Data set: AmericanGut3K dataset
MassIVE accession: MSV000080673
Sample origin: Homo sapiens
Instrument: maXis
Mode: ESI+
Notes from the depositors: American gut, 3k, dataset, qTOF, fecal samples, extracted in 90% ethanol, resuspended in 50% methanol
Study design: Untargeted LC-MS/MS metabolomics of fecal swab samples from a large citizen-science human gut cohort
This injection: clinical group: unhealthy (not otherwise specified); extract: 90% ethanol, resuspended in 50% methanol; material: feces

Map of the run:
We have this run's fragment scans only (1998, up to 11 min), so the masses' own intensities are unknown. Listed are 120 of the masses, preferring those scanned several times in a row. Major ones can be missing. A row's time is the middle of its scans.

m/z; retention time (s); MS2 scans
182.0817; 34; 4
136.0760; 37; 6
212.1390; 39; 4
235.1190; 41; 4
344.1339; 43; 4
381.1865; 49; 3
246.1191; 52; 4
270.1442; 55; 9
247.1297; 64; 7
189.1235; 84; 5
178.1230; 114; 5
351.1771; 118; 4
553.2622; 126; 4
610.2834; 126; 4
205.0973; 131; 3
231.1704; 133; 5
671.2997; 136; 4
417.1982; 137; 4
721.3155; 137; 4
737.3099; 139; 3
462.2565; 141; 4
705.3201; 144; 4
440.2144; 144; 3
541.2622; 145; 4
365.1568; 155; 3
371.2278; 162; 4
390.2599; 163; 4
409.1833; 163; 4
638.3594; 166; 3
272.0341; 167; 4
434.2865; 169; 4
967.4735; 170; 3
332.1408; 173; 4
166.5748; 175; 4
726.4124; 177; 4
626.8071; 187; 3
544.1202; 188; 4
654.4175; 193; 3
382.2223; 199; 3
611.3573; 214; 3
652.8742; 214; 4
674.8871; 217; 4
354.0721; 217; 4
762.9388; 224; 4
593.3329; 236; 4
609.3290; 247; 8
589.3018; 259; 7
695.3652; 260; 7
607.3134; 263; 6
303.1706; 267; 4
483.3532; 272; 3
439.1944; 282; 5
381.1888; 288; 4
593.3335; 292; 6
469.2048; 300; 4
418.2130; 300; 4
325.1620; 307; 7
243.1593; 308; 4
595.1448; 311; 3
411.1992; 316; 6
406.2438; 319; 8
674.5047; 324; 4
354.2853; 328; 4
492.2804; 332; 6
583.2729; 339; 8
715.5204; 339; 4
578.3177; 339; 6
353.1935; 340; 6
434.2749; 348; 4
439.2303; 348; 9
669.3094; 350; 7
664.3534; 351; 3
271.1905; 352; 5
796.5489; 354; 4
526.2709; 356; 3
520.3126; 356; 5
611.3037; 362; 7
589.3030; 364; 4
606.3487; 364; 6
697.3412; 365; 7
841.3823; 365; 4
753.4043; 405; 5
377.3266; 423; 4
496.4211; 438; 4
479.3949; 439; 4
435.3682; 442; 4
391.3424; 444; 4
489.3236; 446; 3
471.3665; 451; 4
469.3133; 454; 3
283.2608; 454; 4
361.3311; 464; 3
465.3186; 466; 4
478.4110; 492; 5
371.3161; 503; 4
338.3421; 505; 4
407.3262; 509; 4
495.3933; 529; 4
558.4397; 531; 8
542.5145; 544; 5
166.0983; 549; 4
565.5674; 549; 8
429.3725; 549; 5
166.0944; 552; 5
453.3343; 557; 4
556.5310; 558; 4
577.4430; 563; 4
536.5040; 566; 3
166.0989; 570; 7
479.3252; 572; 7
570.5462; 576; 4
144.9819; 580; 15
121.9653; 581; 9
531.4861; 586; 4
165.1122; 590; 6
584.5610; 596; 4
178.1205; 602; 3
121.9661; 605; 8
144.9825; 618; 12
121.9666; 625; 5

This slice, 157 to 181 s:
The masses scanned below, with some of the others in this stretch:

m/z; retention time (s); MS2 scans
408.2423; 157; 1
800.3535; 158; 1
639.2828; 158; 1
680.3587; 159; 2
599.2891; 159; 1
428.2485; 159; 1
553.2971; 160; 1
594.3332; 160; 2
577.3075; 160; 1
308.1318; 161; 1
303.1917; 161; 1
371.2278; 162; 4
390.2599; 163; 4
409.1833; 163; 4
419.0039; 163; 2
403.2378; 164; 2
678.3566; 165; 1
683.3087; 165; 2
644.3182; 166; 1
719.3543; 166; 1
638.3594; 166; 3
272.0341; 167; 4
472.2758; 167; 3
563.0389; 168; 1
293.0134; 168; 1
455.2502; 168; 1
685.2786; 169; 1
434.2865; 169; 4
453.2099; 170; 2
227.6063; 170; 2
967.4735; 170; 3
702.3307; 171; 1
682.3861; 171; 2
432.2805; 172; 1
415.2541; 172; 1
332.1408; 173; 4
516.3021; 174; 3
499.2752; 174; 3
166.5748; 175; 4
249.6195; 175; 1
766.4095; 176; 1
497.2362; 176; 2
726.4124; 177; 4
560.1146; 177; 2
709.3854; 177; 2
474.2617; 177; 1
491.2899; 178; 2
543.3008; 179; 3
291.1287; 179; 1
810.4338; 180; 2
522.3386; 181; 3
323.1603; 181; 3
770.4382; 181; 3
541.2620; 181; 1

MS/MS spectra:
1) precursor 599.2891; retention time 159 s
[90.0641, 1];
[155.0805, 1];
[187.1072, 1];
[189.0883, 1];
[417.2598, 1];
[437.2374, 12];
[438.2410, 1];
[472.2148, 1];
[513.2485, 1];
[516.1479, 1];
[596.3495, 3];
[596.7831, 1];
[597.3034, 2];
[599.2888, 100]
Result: C24H48NaO15+; most likely C24H48O15 as [M+Na]+. No structure assigned. Estimated probability 0.91. Likely class: Organooxygen compounds. Another ion of the same compound would help confirm this.

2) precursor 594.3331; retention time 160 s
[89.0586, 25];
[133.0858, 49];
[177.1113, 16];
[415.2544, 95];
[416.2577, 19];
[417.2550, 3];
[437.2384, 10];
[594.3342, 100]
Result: Elutes with scan 1, and together they fit one molecule, C24H48O15, as [M+Na]+ there and [M+NH4]+ here. That would make the ion C24H52NO15+.
Candidates for C24H48O15 [M+NH4]+, with the chance of each:
OCCOCCOCCOCCOCCOCCOCCOCCOCCOC1OC(CO)C(O)C(O)C1O (in silico) 0.21
something else 0.79
Annotated peaks:
177.1113 = C8H17O4+
415.2544 = C18H39O10+
594.3342 = C24H52NO15+ (precursor)

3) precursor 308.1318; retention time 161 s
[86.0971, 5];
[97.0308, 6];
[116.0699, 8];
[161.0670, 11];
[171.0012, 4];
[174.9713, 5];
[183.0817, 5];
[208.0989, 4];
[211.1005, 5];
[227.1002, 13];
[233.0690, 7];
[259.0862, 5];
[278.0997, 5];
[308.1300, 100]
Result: Fragments with one fitting formula: 116.0699 C5H10NO2+, 86.0971 C5H12N+. No confident formula. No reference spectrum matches.

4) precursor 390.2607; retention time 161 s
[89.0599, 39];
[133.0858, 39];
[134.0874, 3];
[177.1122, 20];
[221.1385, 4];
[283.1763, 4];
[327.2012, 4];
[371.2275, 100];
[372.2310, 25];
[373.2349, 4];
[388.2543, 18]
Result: Fragments with one fitting formula: 89.0599 C4H9O2+. No confident formula. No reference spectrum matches.

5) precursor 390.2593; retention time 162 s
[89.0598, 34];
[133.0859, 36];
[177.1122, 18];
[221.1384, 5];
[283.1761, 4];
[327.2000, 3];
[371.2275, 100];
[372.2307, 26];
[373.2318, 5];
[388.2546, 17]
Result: Fragments with one fitting formula: 89.0598 C4H9O2+. No confident formula. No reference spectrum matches.

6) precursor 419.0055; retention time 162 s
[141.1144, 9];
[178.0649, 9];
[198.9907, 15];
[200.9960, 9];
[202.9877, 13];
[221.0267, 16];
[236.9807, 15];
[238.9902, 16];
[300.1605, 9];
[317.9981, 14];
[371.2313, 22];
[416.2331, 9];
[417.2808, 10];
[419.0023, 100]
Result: Tentative composition C12H19Cl3NaO8+. This scan alone may not settle the call.

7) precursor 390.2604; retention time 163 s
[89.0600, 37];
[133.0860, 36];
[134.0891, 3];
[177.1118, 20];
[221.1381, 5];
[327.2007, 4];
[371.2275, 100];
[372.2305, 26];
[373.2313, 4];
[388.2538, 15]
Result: Fragments with one fitting formula: 89.0600 C4H9O2+. No confident formula. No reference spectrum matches.

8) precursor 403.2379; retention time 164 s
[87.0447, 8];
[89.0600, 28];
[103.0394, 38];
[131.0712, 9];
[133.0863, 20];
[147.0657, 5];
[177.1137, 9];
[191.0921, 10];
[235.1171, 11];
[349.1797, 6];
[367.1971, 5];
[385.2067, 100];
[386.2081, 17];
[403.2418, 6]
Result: Reads as magnesium adduct ion (MgC14H36N4O6Na+). Estimated probability 0.73.

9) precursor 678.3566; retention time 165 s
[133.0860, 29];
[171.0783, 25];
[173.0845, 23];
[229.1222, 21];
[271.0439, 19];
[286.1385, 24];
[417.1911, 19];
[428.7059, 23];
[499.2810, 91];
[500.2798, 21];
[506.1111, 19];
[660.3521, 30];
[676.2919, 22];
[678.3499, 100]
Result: No confident formula. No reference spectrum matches.

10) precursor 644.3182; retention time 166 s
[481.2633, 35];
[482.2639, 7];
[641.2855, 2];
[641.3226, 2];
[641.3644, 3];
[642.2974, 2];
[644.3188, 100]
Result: Tentative composition C26H52NaO16+. What was isolated is the M+1 isotope of that ion. Estimated probability 0.56.

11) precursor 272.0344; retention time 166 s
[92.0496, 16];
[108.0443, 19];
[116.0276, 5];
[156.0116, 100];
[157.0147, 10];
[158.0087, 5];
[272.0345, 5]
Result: Fragments with one fitting formula: 108.0443 C6H6NO+, 92.0496 C6H6N+. Candidate ion formulas, none certain: C9H10N3O5S+ 0.16. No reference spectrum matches.

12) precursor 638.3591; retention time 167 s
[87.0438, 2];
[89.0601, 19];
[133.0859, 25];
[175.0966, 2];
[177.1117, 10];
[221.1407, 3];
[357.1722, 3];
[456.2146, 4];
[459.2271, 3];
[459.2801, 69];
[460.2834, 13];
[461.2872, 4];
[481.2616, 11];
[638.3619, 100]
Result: C26H56NO16+; most likely C26H52O16 as [M+NH4]+. No structure assigned. Estimated probability 0.95. Likely class: Organooxygen compounds.
Candidates for C26H52O16 [M+NH4]+, with the chance of each:
OCCOCCOCCOCCOCCOCCOCCOCCOCCOCCOC1OC(CO)C(O)C(O)C1O (in silico) 0.21
something else 0.79
Annotated peaks:
89.0601 = C4H9O2+
177.1117 = C8H17O4+
459.2801 = C20H43O11+
638.3619 = C26H56NO16+ (precursor)

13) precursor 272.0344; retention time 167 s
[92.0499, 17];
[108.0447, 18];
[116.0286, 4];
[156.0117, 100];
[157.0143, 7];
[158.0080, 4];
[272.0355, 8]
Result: Fragments with one fitting formula: 108.0447 C6H6NO+, 92.0499 C6H6N+. Candidate ion formulas, none certain: C9H10N3O5S+ 0.13. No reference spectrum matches.

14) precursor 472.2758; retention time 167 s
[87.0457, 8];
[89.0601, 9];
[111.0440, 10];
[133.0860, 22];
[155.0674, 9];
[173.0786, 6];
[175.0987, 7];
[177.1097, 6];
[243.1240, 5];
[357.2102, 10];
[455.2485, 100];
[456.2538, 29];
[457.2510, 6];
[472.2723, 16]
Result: C20H42NO11+; most likely C20H38O11 as [M+NH4]+. No structure assigned. Estimated probability 0.72.
Annotated peaks:
89.0601 = C4H9O2+
111.0440 = C6H7O2+
455.2485 = C20H39O11+ (loss of NH3)
472.2723 = C20H42NO11+ (precursor)

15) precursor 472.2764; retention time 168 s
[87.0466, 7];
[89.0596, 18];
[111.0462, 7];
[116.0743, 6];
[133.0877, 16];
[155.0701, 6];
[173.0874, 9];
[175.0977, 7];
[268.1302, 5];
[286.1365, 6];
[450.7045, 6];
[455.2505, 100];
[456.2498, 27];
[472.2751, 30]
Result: Losses from the precursor: NH3 to 455.2505. Fragments with one fitting formula: 155.0701 C8H11O3+, 89.0596 C4H9O2+. No confident formula. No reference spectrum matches.

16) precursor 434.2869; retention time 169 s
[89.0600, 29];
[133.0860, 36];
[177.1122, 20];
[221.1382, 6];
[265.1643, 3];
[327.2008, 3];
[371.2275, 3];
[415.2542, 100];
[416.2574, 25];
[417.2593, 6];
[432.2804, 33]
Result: [M+NH4]+ of C18H38O10; best candidate, uncertain: Nonaethylene glycol, OCCOCCOCCOCCOCCOCCOCCOCCOCCO. What was isolated is the M+2 isotope of that ion. Estimated probability 0.68.

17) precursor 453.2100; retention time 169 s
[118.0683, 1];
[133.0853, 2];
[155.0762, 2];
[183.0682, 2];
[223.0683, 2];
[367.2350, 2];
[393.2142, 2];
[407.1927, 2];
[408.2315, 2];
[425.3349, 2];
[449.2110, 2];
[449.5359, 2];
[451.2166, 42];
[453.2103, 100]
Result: Tentative composition C24H31F2O6+. This scan alone may not settle the call.

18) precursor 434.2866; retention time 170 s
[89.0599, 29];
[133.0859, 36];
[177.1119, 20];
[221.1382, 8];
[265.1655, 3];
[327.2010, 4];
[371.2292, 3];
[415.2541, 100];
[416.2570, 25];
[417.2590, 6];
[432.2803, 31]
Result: [M+NH4]+ of C18H38O10; best candidate, uncertain: Nonaethylene glycol, OCCOCCOCCOCCOCCOCCOCCOCCOCCO. What was isolated is the M+2 isotope of that ion. Estimated probability 0.52.

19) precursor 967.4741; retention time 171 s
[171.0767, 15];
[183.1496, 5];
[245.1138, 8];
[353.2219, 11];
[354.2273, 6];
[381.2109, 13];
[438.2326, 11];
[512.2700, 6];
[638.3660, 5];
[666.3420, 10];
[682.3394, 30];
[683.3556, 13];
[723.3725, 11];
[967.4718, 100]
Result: Fragments with one fitting formula: 171.0767 C7H11N2O3+. No confident formula. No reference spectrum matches.

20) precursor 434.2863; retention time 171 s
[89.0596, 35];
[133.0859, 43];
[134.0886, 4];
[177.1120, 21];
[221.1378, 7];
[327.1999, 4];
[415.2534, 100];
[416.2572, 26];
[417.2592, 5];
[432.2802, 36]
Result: Fragments with one fitting formula: 89.0596 C4H9O2+. No confident formula. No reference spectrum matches.

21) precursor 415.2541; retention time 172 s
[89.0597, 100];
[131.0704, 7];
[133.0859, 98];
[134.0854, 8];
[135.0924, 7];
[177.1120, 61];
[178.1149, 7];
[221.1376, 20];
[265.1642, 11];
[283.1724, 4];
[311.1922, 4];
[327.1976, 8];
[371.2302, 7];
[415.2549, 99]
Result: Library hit: Nonaethylene glycol; C18H38O10; [M+H]+; OCCOCCOCCOCCOCCOCCOCCOCCOCCO. Compound class: Organic oxygen compounds / Organooxygen compounds.
Annotated peaks:
89.0597 = C4H9O2+
131.0704 = C6H11O3+
177.1120 = C8H17O4+
221.1376 = C10H21O5+
265.1642 = C12H25O6+
415.2549 = C18H39O10+ (precursor)

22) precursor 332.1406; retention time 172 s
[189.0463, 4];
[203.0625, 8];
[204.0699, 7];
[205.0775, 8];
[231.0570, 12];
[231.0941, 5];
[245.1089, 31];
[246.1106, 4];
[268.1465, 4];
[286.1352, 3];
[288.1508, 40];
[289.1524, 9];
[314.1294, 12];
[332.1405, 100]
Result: C17H19FN3O3+; most likely C17H18FN3O3 as [M+H]+. No structure assigned. Estimated probability 0.96. Likely class: Quinolines and derivatives.
Annotated peaks:
189.0463 = C10H6FN2O+
204.0699 = C11H9FN2O+•
205.0775 = C11H10FN2O+
231.0570 = C12H8FN2O2+
245.1089 = C14H14FN2O+ (loss of C3H5NO2)
286.1352 = C16H17FN3O+ (loss of CH2O2)
288.1508 = C16H19FN3O+ (loss of CO2)
314.1294 = C17H17FN3O2+ (loss of H2O)
332.1405 = C17H19FN3O3+ (precursor)

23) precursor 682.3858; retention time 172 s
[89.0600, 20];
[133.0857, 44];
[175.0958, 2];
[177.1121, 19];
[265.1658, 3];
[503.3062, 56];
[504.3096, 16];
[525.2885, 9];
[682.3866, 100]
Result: C28H60NO17+; most likely C28H56O17 as [M+NH4]+. No structure assigned. Estimated probability 0.94. Likely class: Organooxygen compounds.
Candidates for C28H56O17 [M+NH4]+, with the chance of each:
OCCOCCOCCOCCOCCOCCOCCOCCOCCOCCOCCOC1OC(CO)C(O)C(O)C1O (in silico) 0.22
something else 0.78
Annotated peaks:
89.0600 = C4H9O2+
177.1121 = C8H17O4+
503.3062 = C22H47O12+
682.3866 = C28H60NO17+ (precursor)

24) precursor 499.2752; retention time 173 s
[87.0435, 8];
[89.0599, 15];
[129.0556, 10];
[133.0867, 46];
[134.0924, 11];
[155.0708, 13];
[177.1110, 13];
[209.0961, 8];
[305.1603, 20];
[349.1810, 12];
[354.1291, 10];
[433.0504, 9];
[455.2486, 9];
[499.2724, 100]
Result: Tentative composition C22H43O12+.

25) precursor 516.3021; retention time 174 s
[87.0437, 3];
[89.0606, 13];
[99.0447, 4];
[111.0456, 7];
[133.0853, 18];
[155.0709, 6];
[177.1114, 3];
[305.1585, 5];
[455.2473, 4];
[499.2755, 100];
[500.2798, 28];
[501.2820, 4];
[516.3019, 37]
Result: C22H46NO12+; most likely C22H42O12 as [M+NH4]+. No structure assigned. Estimated probability 0.82.
Candidates for C22H42O12 [M+NH4]+, with the chance of each:
OCCOCCOCCOCCOC1COC2C(OCCOCCOCCOCCO)COC12 0.46
O=C(CCCCC(=O)OCCOCCOCCOCCO)OCCOCCOCCOCCO 0.07
something else 0.47
Annotated peaks:
89.0606 = C4H9O2+
99.0447 = C5H7O2+
155.0709 = C8H11O3+
499.2755 = C22H43O12+ (loss of NH3)
516.3019 = C22H46NO12+ (precursor)

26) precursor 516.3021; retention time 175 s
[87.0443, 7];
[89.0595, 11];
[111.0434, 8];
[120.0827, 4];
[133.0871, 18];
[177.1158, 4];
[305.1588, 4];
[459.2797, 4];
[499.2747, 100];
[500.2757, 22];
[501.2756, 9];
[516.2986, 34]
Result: C22H46NO12+; most likely C22H42O12 as [M+NH4]+. No structure assigned. Estimated probability 0.80.
Candidates for C22H42O12 [M+NH4]+, with the chance of each:
OCCOCCOCCOCCOC1COC2C(OCCOCCOCCOCCO)COC12 0.46
O=C(CCCCC(=O)OCCOCCOCCOCCO)OCCOCCOCCOCCO 0.07
something else 0.47
Annotated peaks:
87.0443 = C4H7O2+
89.0595 = C4H9O2+
111.0434 = C6H7O2+
499.2747 = C22H43O12+ (loss of NH3)
516.2986 = C22H46NO12+ (precursor)

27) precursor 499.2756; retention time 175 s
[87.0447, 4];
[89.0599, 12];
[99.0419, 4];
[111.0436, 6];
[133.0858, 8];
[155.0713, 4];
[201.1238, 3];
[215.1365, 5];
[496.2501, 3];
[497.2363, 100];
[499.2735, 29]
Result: Elutes with scan 25, and the two masses fit one molecule, C22H42O12, as [M+NH4]+ there and [M+H]+ here. That would make the ion C22H43O12+.

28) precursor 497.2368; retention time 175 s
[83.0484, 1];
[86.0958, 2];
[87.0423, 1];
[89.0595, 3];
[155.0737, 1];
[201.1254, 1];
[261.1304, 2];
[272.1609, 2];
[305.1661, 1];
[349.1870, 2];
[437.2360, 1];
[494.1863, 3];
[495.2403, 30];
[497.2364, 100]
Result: Fragments with one fitting formula: 89.0595 C4H9O2+, 86.0958 C5H12N+. No confident formula. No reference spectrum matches.

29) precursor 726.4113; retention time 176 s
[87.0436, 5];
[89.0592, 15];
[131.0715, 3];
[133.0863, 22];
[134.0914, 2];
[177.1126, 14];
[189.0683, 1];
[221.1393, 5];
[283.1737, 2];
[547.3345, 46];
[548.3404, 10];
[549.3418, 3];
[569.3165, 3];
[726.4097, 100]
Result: The ion is C30H64NO18+. Estimated probability 0.93. Likely class: Organooxygen compounds.
Annotated peaks:
87.0436 = C4H7O2+
89.0592 = C4H9O2+
177.1126 = C8H17O4+
726.4097 = C30H64NO18+ (precursor)

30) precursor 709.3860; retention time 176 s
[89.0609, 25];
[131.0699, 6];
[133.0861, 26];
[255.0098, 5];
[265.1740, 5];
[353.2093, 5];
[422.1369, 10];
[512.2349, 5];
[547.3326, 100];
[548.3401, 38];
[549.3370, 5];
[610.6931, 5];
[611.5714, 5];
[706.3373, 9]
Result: Tentative composition C30H61O18+. Estimated probability 0.85.
Annotated peaks:
131.0699 = C6H11O3+
547.3326 = C24H51O13+

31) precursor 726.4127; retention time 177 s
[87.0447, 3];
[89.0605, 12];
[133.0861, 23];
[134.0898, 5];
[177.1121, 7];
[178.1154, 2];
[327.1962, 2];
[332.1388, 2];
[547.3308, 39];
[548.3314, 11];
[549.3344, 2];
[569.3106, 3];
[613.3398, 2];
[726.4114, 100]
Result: C30H64NO18+; most likely C30H60O18 as [M+NH4]+. No structure assigned. Estimated probability 0.87. Likely class: Organooxygen compounds.
Candidates for C30H60O18 [M+NH4]+, with the chance of each:
OCCOCCOCCOCCOCCOCCOCCOCCOCCOCCOCCOCCOC1OC(CO)C(O)C(O)C1O (in silico) 0.22
something else 0.78
Annotated peaks:
87.0447 = C4H7O2+
89.0605 = C4H9O2+
177.1121 = C8H17O4+
327.1962 = C21H27O3+
547.3308 = C24H51O13+
726.4114 = C30H64NO18+ (precursor)

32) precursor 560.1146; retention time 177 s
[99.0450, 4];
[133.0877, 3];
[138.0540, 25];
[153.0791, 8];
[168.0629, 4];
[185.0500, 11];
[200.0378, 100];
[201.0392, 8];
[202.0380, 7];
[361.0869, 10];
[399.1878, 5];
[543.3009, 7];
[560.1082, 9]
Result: C22H24F2N3O10S+; most likely C22H23F2N3O10S as [M+H]+. No structure assigned. Estimated probability 0.71.
Candidates for C22H23F2N3O10S [M+H]+, with the chance of each:
COc1ccnc(CS(=O)c2nc3ccc(OC(F)F)cc3n2C2OC(C(=O)O)C(O)C(O)C2O)c1OC (in silico) 0.17
something else 0.83
Annotated peaks:
99.0450 = C5H7O2+
138.0540 = C7H8NO2+
185.0500 = C11H6FN2+
202.0380 = C4H12NO6S+
560.1082 = C22H24F2N3O10S+ (precursor)

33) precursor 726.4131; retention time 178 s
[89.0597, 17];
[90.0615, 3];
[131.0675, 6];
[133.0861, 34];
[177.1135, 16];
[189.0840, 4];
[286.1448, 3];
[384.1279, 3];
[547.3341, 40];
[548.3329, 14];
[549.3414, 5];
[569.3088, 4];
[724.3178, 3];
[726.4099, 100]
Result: C30H64NO18+; most likely C30H60O18 as [M+NH4]+. No structure assigned. Estimated probability 0.85. Likely class: Organooxygen compounds.
Candidates for C30H60O18 [M+NH4]+, with the chance of each:
OCCOCCOCCOCCOCCOCCOCCOCCOCCOCCOCCOCCOC1OC(CO)C(O)C(O)C1O (in silico) 0.22
something else 0.78
Annotated peaks:
89.0597 = C4H9O2+
286.1448 = C17H20NO3+
384.1279 = C17H22NO9+
547.3341 = C24H51O13+
726.4099 = C30H64NO18+ (precursor)

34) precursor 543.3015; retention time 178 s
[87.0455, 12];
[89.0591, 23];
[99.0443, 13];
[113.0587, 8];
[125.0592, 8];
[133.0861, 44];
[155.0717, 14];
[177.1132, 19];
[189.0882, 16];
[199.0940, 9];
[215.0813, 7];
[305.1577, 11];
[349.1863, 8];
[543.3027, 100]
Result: Tentative composition C24H47O13+. This scan alone may not settle the call.

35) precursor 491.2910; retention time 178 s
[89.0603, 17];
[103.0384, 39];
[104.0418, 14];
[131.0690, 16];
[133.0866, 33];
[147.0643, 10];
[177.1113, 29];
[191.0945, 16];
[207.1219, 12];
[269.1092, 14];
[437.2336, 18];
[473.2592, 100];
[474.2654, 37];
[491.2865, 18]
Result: Fragments with one fitting formula: 103.0384 C4H7O3+, 89.0603 C4H9O2+. No confident formula. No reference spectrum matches.

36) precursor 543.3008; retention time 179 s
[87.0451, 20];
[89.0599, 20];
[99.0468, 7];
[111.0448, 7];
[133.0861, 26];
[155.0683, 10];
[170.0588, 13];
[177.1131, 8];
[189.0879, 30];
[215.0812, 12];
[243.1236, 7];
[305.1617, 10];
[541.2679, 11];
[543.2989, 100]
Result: Tentative composition C24H47O13+.

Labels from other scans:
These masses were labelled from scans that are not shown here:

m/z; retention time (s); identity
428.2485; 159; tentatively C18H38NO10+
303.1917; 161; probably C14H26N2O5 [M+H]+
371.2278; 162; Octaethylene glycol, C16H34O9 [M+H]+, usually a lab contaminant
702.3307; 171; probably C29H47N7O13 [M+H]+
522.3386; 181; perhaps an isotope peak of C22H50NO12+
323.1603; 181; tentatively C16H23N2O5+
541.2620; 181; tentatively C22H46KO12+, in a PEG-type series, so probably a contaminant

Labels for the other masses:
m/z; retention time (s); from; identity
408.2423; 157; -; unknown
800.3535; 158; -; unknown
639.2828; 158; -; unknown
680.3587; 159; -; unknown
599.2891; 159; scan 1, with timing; probably [M+Na]+ of the molecule that gives 594.3332 (C24H48O15), in a PEG-type series, so probably a contaminant
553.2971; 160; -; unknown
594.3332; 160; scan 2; probably C24H48O15 [M+NH4]+, in a PEG-type series, so probably a contaminant
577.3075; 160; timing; probably [M+H]+ of the molecule that gives 594.3332 (C24H48O15), in a PEG-type series, so probably a contaminant
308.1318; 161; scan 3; unknown
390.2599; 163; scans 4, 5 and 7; unknown
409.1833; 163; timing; probably [M+K]+ of the molecule that gives 371.2278 (Octaethylene glycol), usually a lab contaminant
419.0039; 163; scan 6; tentatively C12H19Cl3NaO8+
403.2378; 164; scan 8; probably a magnesium adduct ion
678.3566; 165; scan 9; unknown
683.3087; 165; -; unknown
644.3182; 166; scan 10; perhaps an isotope peak of C26H52NaO16+
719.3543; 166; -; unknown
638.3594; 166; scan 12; probably C26H52O16 [M+NH4]+, in a PEG-type series, so probably a contaminant
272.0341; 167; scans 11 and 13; unknown
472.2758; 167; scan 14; probably C20H38O11 [M+NH4]+
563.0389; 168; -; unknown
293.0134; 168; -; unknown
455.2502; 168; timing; probably [M+H]+ of the molecule that gives 472.2758 (C20H38O11)
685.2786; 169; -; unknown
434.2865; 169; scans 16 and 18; perhaps an isotope peak of C18H42NO10+
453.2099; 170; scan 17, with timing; tentatively C24H31F2O6+, though it may just be [M+K]+ of the molecule that gives 415.2541 (putatively Nonaethylene glycol), usually a lab contaminant
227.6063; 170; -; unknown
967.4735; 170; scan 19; unknown
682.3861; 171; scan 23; probably C28H56O17 [M+NH4]+, in a PEG-type series, so probably a contaminant
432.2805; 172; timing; probably [M+NH4]+ of the molecule that gives 415.2541 (putatively Nonaethylene glycol), usually a lab contaminant
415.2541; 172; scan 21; putatively Nonaethylene glycol, C18H38O10 [M+H]+, usually a lab contaminant
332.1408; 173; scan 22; probably C17H18FN3O3 [M+H]+
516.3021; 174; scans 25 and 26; probably C22H42O12 [M+NH4]+
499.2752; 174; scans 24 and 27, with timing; probably [M+H]+ of the molecule that gives 516.3021 (C22H42O12)
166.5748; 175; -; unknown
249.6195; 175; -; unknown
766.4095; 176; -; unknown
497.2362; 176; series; probably a PEG-type polymer or detergent, in a series 44.026 Da apart in neutral mass
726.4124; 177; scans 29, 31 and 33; probably C30H60O18 [M+NH4]+, in a PEG-type series, so probably a contaminant
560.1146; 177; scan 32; probably C22H23F2N3O10S [M+H]+
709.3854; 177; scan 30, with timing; probably [M+H]+ of the molecule that gives 726.4124 (C30H60O18), in a PEG-type series, so probably a contaminant
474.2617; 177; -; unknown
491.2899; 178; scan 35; unknown
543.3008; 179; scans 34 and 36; tentatively C24H47O13+, in a PEG-type series, so probably a contaminant
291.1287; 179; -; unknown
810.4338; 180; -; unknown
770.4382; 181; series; probably a PEG-type polymer or detergent, in a series 44.026 Da apart in neutral mass

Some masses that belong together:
- At 160 s, 3 masses probably come from one molecule, C24H48O15, in a PEG-type series, so probably a contaminant: 594.3332 [M+NH4]+, 577.3075 [M+H]+ and 599.2891 [M+Na]+.
- At 162 s, 2 masses probably come from one molecule, Octaethylene glycol (C16H34O9), usually a lab contaminant: 371.2278 [M+H]+ and 409.1833 [M+K]+.
- At 167 s, 2 masses probably come from one molecule, C20H38O11: 472.2758 [M+NH4]+ and 455.2502 [M+H]+.
- At 172 s, 2 masses probably come from one molecule, putatively Nonaethylene glycol (C18H38O10), usually a lab contaminant: 415.2541 [M+H]+ and 432.2805 [M+NH4]+.
- At 174 s, 2 masses probably come from one molecule, C22H42O12: 516.3021 [M+NH4]+ and 499.2752 [M+H]+.
- At 177 s, 2 masses probably come from one molecule, C30H60O18, in a PEG-type series, so probably a contaminant: 726.4124 [M+NH4]+ and 709.3854 [M+H]+.